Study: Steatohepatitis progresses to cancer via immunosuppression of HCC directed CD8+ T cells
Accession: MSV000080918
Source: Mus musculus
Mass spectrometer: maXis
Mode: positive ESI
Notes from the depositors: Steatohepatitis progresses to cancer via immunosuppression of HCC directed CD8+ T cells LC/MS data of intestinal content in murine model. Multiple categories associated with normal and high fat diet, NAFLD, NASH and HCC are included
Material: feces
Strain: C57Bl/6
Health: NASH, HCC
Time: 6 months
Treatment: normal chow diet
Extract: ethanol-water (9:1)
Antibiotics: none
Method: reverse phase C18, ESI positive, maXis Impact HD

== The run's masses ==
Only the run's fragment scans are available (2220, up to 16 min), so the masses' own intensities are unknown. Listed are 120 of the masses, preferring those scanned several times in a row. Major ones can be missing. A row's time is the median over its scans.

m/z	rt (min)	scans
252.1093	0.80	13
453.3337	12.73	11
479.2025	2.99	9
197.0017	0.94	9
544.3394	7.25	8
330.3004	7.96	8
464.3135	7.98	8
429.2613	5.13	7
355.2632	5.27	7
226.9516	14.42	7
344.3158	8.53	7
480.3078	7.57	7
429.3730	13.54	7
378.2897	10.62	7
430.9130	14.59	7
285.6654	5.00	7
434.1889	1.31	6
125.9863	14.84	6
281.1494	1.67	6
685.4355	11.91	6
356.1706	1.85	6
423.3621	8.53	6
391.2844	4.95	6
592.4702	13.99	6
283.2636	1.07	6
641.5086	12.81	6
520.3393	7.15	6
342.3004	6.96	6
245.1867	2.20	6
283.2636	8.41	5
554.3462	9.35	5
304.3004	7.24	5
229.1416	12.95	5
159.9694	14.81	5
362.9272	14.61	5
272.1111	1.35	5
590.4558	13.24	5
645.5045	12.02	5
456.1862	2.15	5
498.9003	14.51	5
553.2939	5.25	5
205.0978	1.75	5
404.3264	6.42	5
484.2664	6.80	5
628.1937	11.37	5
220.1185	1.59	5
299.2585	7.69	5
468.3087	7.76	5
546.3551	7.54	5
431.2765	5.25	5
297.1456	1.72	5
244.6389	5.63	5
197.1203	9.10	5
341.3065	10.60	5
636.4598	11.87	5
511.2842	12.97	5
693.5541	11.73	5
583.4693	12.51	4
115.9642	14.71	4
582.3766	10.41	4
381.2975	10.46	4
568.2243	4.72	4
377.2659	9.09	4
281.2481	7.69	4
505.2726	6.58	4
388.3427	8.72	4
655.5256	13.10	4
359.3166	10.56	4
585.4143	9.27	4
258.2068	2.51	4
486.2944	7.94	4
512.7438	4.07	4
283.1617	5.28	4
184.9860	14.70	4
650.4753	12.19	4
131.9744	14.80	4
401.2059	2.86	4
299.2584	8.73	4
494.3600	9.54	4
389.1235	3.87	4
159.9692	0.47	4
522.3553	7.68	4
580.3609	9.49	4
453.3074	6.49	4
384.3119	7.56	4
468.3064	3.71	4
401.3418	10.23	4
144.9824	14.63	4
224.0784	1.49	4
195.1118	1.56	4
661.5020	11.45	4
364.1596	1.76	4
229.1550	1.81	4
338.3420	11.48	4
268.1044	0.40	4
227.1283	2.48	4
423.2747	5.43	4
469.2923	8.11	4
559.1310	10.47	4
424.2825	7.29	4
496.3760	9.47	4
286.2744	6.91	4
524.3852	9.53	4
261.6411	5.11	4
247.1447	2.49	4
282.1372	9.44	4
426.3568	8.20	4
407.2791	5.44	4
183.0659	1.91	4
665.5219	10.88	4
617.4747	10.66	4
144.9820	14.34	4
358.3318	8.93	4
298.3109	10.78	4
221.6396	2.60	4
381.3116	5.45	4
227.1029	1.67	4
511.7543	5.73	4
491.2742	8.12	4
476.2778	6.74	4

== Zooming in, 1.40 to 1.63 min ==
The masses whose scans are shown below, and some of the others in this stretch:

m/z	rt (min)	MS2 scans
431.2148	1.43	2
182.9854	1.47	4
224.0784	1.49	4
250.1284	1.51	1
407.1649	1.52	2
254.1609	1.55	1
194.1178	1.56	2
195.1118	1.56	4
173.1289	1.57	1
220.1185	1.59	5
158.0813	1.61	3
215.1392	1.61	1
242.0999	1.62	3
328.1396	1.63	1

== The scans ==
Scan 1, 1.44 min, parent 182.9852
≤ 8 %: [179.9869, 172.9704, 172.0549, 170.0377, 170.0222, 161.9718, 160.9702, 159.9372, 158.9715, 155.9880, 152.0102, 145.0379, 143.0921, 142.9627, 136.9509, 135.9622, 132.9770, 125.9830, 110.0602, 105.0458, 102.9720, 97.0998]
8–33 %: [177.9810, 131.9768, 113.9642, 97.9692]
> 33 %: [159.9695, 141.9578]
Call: Reads as inorganic or metal-containing ion.

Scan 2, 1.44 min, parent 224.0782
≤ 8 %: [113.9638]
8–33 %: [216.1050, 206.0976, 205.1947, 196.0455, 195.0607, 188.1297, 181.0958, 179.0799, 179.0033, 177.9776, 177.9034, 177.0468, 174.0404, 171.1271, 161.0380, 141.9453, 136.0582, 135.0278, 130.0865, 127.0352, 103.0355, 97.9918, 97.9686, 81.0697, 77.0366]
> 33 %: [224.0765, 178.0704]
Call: Tentative composition C8H10N5O3+. A better scan would help confirm this.

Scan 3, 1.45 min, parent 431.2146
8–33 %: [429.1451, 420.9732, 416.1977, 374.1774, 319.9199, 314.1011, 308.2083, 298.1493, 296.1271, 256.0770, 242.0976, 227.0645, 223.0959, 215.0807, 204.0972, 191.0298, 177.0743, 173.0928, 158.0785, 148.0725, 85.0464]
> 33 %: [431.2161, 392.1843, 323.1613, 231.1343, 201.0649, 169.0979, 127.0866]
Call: Ion C18H31N4O8+, likely [M+H]+ of C18H30N4O8; structure open. A better scan would help confirm this.
Ranked candidates for C18H30N4O8 [M+H]+:
  CC(C)C(NC(=O)C1CC(O)CN1C(=O)C1CC(O)CN1C(=O)C(N)CO)C(=O)O (in silico): 0.14
  none of these: 0.86
Peak assignments:
  127.0866 C6H11N2O+
  148.0725 C4H10N3O3+
  169.0979 C8H13N2O2+
  173.0928 C7H13N2O3+
  191.0298 C5H7N2O6+
  201.0649 C11H9N2O2+
  204.0972 C7H14N3O4+
  215.0807 C12H11N2O2+
  231.1343 C10H19N2O4+
  242.0976 C6H16N3O7+
  256.0770 C6H14N3O8+
  298.1493 C11H24NO8+
  323.1613 C16H23N2O5+
  374.1774 C17H28NO8+ (loss of CH3N3)
  431.2161 precursor

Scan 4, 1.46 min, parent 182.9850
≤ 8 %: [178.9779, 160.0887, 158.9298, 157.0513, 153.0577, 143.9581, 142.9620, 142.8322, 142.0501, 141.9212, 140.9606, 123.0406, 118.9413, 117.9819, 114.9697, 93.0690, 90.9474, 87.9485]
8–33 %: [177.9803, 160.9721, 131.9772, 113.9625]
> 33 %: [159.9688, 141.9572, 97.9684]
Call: Reads as inorganic or metal-containing ion.

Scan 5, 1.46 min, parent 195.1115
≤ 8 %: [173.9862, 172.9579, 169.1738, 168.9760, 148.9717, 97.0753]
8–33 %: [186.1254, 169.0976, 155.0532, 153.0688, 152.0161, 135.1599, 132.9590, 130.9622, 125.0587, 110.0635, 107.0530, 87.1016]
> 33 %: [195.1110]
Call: Tentative composition C10H15N2O2+. A better scan would help confirm this.

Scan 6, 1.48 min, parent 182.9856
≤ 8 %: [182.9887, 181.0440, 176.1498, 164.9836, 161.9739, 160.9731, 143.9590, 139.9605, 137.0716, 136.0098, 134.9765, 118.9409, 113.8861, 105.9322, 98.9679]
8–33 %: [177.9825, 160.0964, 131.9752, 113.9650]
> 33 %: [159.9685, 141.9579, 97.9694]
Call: Reads as inorganic or metal-containing ion.

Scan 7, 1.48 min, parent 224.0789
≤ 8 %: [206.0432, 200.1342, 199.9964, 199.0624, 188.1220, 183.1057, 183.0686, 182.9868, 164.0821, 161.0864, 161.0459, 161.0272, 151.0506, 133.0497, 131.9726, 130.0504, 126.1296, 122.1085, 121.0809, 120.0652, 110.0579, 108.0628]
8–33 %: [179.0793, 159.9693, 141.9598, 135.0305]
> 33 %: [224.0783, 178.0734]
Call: Ion C8H10N5O3+, likely [M+H]+ of C8H9N5O3; structure open. A better scan would help confirm this.
Ranked candidates for C8H9N5O3 [M+H]+:
  N2-Carboxyethyl-guanine, O=C(O)CCNc1nc2nc[nH]c2c(=O)[nH]1: 0.22
  2-[(6-oxo-1,7-dihydropurin-2-yl)amino]propanoic acid, CC(Nc1nc2nc[nH]c2c(=O)[nH]1)C(=O)O: 0.04
  none of these: 0.74
Peak assignments:
  130.0504 C5H8NO3+ (loss of C3H2N4)
  133.0497 C6H5N4+ (loss of C2H5NO3)
  135.0305 C5H3N4O+ (loss of C3H7NO2)
  161.0459 C7H5N4O+ (loss of CH5NO2)
  178.0734 C7H8N5O+ (loss of CH2O2)
  224.0783 precursor

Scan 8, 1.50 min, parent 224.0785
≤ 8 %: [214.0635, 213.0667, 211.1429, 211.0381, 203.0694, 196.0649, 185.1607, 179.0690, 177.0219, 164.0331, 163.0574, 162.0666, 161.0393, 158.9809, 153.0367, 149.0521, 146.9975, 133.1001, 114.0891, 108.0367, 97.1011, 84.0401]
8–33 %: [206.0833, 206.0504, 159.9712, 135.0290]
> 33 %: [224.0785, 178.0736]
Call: Ion C8H10N5O3+, likely [M+H]+ of C8H9N5O3; structure open. A better scan would help confirm this.
Ranked candidates for C8H9N5O3 [M+H]+:
  N2-Carboxyethyl-guanine, O=C(O)CCNc1nc2nc[nH]c2c(=O)[nH]1: 0.22
  2-[(6-oxo-1,7-dihydropurin-2-yl)amino]propanoic acid, CC(Nc1nc2nc[nH]c2c(=O)[nH]1)C(=O)O: 0.04
  none of these: 0.74
Peak assignments:
  135.0290 C5H3N4O+ (loss of C3H7NO2)
  178.0736 C7H8N5O+ (loss of CH2O2)
  224.0785 precursor

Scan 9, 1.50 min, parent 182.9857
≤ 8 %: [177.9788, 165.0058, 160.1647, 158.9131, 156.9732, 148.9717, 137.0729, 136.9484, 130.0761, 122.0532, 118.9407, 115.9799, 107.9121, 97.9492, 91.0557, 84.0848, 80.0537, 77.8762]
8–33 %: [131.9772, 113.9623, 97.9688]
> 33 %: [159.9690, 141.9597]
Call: Reads as inorganic or metal-containing ion.

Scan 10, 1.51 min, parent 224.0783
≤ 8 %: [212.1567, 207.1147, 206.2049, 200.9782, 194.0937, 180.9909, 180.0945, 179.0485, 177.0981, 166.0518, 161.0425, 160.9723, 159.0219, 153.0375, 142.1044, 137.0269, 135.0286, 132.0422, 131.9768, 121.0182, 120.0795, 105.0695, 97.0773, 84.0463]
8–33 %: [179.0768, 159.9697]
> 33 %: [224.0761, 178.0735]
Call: Ion C8H10N5O3+, likely [M+H]+ of C8H9N5O3; structure open. A better scan would help confirm this.
Ranked candidates for C8H9N5O3 [M+H]+:
  N2-Carboxyethyl-guanine, O=C(O)CCNc1nc2nc[nH]c2c(=O)[nH]1: 0.22
  2-[(6-oxo-1,7-dihydropurin-2-yl)amino]propanoic acid, CC(Nc1nc2nc[nH]c2c(=O)[nH]1)C(=O)O: 0.04
  none of these: 0.74
Peak assignments:
  97.0773 C5H9N2+
  135.0286 C5H3N4O+ (loss of C3H7NO2)
  178.0735 C7H8N5O+ (loss of CH2O2)
  224.0761 precursor

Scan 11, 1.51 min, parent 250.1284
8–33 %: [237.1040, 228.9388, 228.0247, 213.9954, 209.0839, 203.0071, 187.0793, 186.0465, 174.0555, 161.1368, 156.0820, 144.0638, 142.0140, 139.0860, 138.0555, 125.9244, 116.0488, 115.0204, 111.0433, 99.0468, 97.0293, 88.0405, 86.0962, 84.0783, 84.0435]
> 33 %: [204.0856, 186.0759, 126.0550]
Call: Tentative composition C10H20NO6+.
Ranked candidates for C10H19NO6 [M+H]+:
  CCOC1OC(CO)C(O)C(O)C1NC(C)=O: 0.21
  none of these: 0.79
Peak assignments:
  84.0435 C4H6NO+
  86.0962 C5H12N+
  88.0405 C3H6NO2+
  97.0293 C5H5O2+
  111.0433 C6H7O2+
  116.0488 C8H6N+
  126.0550 C6H8NO2+
  138.0555 C7H8NO2+
  144.0638 C6H10NO3+
  186.0759 C8H12NO4+
  204.0856 C8H14NO5+ (loss of C2H6O)

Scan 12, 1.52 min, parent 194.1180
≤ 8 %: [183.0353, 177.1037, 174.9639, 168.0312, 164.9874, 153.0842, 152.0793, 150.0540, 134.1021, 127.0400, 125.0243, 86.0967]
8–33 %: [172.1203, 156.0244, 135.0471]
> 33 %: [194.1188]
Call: Composition C11H16NO2+; not identified further. A better scan would help confirm this.

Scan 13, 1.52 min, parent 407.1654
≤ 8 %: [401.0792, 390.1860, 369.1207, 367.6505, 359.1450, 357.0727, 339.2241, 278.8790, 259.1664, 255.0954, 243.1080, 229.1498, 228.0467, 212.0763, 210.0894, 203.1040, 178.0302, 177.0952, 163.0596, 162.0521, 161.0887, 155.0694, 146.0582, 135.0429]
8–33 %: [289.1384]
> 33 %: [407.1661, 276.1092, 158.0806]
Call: No confident formula. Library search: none.

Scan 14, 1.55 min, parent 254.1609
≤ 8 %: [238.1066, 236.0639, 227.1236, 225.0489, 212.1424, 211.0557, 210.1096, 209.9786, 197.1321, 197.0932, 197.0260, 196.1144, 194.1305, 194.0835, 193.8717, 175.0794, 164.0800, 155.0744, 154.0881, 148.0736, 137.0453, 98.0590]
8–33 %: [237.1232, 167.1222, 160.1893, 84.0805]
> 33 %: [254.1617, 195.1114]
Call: Ion C11H20N5O2+, likely [M+H]+ of C11H19N5O2; structure open. Class: Carboxylic acids and derivatives. A better scan would help confirm this.
Ranked candidates for C11H19N5O2 [M+H]+:
  Verpacamide A, NC(N)=NCCCC1NC(=O)C2CCCN2C1=O: 0.46
  none of these: 0.54
Peak assignments:
  84.0805 C5H10N+
  98.0590 C5H8NO+
  137.0453 C5H5N4O+
  194.1305 C10H16N3O+ (loss of CH4N2O)
  254.1617 precursor

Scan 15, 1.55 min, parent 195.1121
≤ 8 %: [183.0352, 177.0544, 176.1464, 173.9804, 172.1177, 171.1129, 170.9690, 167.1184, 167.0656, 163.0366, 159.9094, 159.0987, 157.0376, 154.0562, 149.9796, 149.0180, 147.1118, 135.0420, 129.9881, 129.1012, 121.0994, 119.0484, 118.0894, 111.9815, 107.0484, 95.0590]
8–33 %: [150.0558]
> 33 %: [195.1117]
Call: Tentative composition C10H15N2O2+. A better scan would help confirm this.

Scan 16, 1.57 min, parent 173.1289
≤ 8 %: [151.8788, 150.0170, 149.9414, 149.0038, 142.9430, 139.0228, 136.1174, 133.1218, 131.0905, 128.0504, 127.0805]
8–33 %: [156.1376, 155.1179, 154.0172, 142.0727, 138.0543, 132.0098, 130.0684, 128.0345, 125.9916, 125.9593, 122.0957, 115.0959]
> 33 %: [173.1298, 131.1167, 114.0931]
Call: Ion C8H17N2O2+, likely [M+H]+ of C8H16N2O2; structure open.

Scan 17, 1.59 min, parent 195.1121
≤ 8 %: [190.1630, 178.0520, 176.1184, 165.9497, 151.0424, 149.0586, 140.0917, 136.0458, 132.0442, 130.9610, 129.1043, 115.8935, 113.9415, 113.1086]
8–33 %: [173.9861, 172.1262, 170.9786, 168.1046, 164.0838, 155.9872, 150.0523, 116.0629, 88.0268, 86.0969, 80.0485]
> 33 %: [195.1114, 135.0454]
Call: Comes out with scan 16, and the two masses fit one molecule, C8H16N2O2, as [M+H]+ there and [M+Na]+ here. Without that clue: Tentative composition C10H15N2O2+. A better scan would help confirm this.
Peak assignments:
  80.0485 C5H6N+
  86.0969 C5H12N+
  113.1086 C6H13N2+ (loss of C4H2O2)
  132.0442 C8H6NO+
  135.0454 C8H7O2+ (loss of C2H8N2)
  149.0586 C9H9O2+ (loss of CH6N2)
  195.1114 precursor

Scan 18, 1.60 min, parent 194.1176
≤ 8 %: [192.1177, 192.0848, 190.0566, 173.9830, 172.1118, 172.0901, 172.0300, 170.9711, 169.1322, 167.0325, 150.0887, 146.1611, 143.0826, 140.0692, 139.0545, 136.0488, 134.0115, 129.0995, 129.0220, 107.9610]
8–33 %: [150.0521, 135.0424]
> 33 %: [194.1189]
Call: Tentative composition C11H16NO2+.

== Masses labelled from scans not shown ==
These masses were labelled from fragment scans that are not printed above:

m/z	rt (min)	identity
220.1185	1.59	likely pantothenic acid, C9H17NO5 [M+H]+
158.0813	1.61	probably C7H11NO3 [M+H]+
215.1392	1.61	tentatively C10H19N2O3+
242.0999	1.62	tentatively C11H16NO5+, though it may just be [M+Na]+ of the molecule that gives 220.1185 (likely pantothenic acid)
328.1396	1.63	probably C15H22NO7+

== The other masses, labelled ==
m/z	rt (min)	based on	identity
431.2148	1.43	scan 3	probably C18H30N4O8 [M+H]+
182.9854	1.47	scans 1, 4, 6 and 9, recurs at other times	probably an inorganic or metal-containing ion (perhaps background, or a peak's tail)
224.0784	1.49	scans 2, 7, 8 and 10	probably C8H9N5O3 [M+H]+
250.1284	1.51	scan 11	tentatively C10H20NO6+
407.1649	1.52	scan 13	not assigned
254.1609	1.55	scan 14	probably C11H19N5O2 [M+H]+
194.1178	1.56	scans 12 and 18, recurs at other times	probably C11H16NO2+ (perhaps background, or a peak's tail)
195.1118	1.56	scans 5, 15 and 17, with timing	tentatively C10H15N2O2+, though it may just be [M+Na]+ of the molecule that gives 173.1289 (C8H16N2O2)
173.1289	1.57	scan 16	probably C8H16N2O2 [M+H]+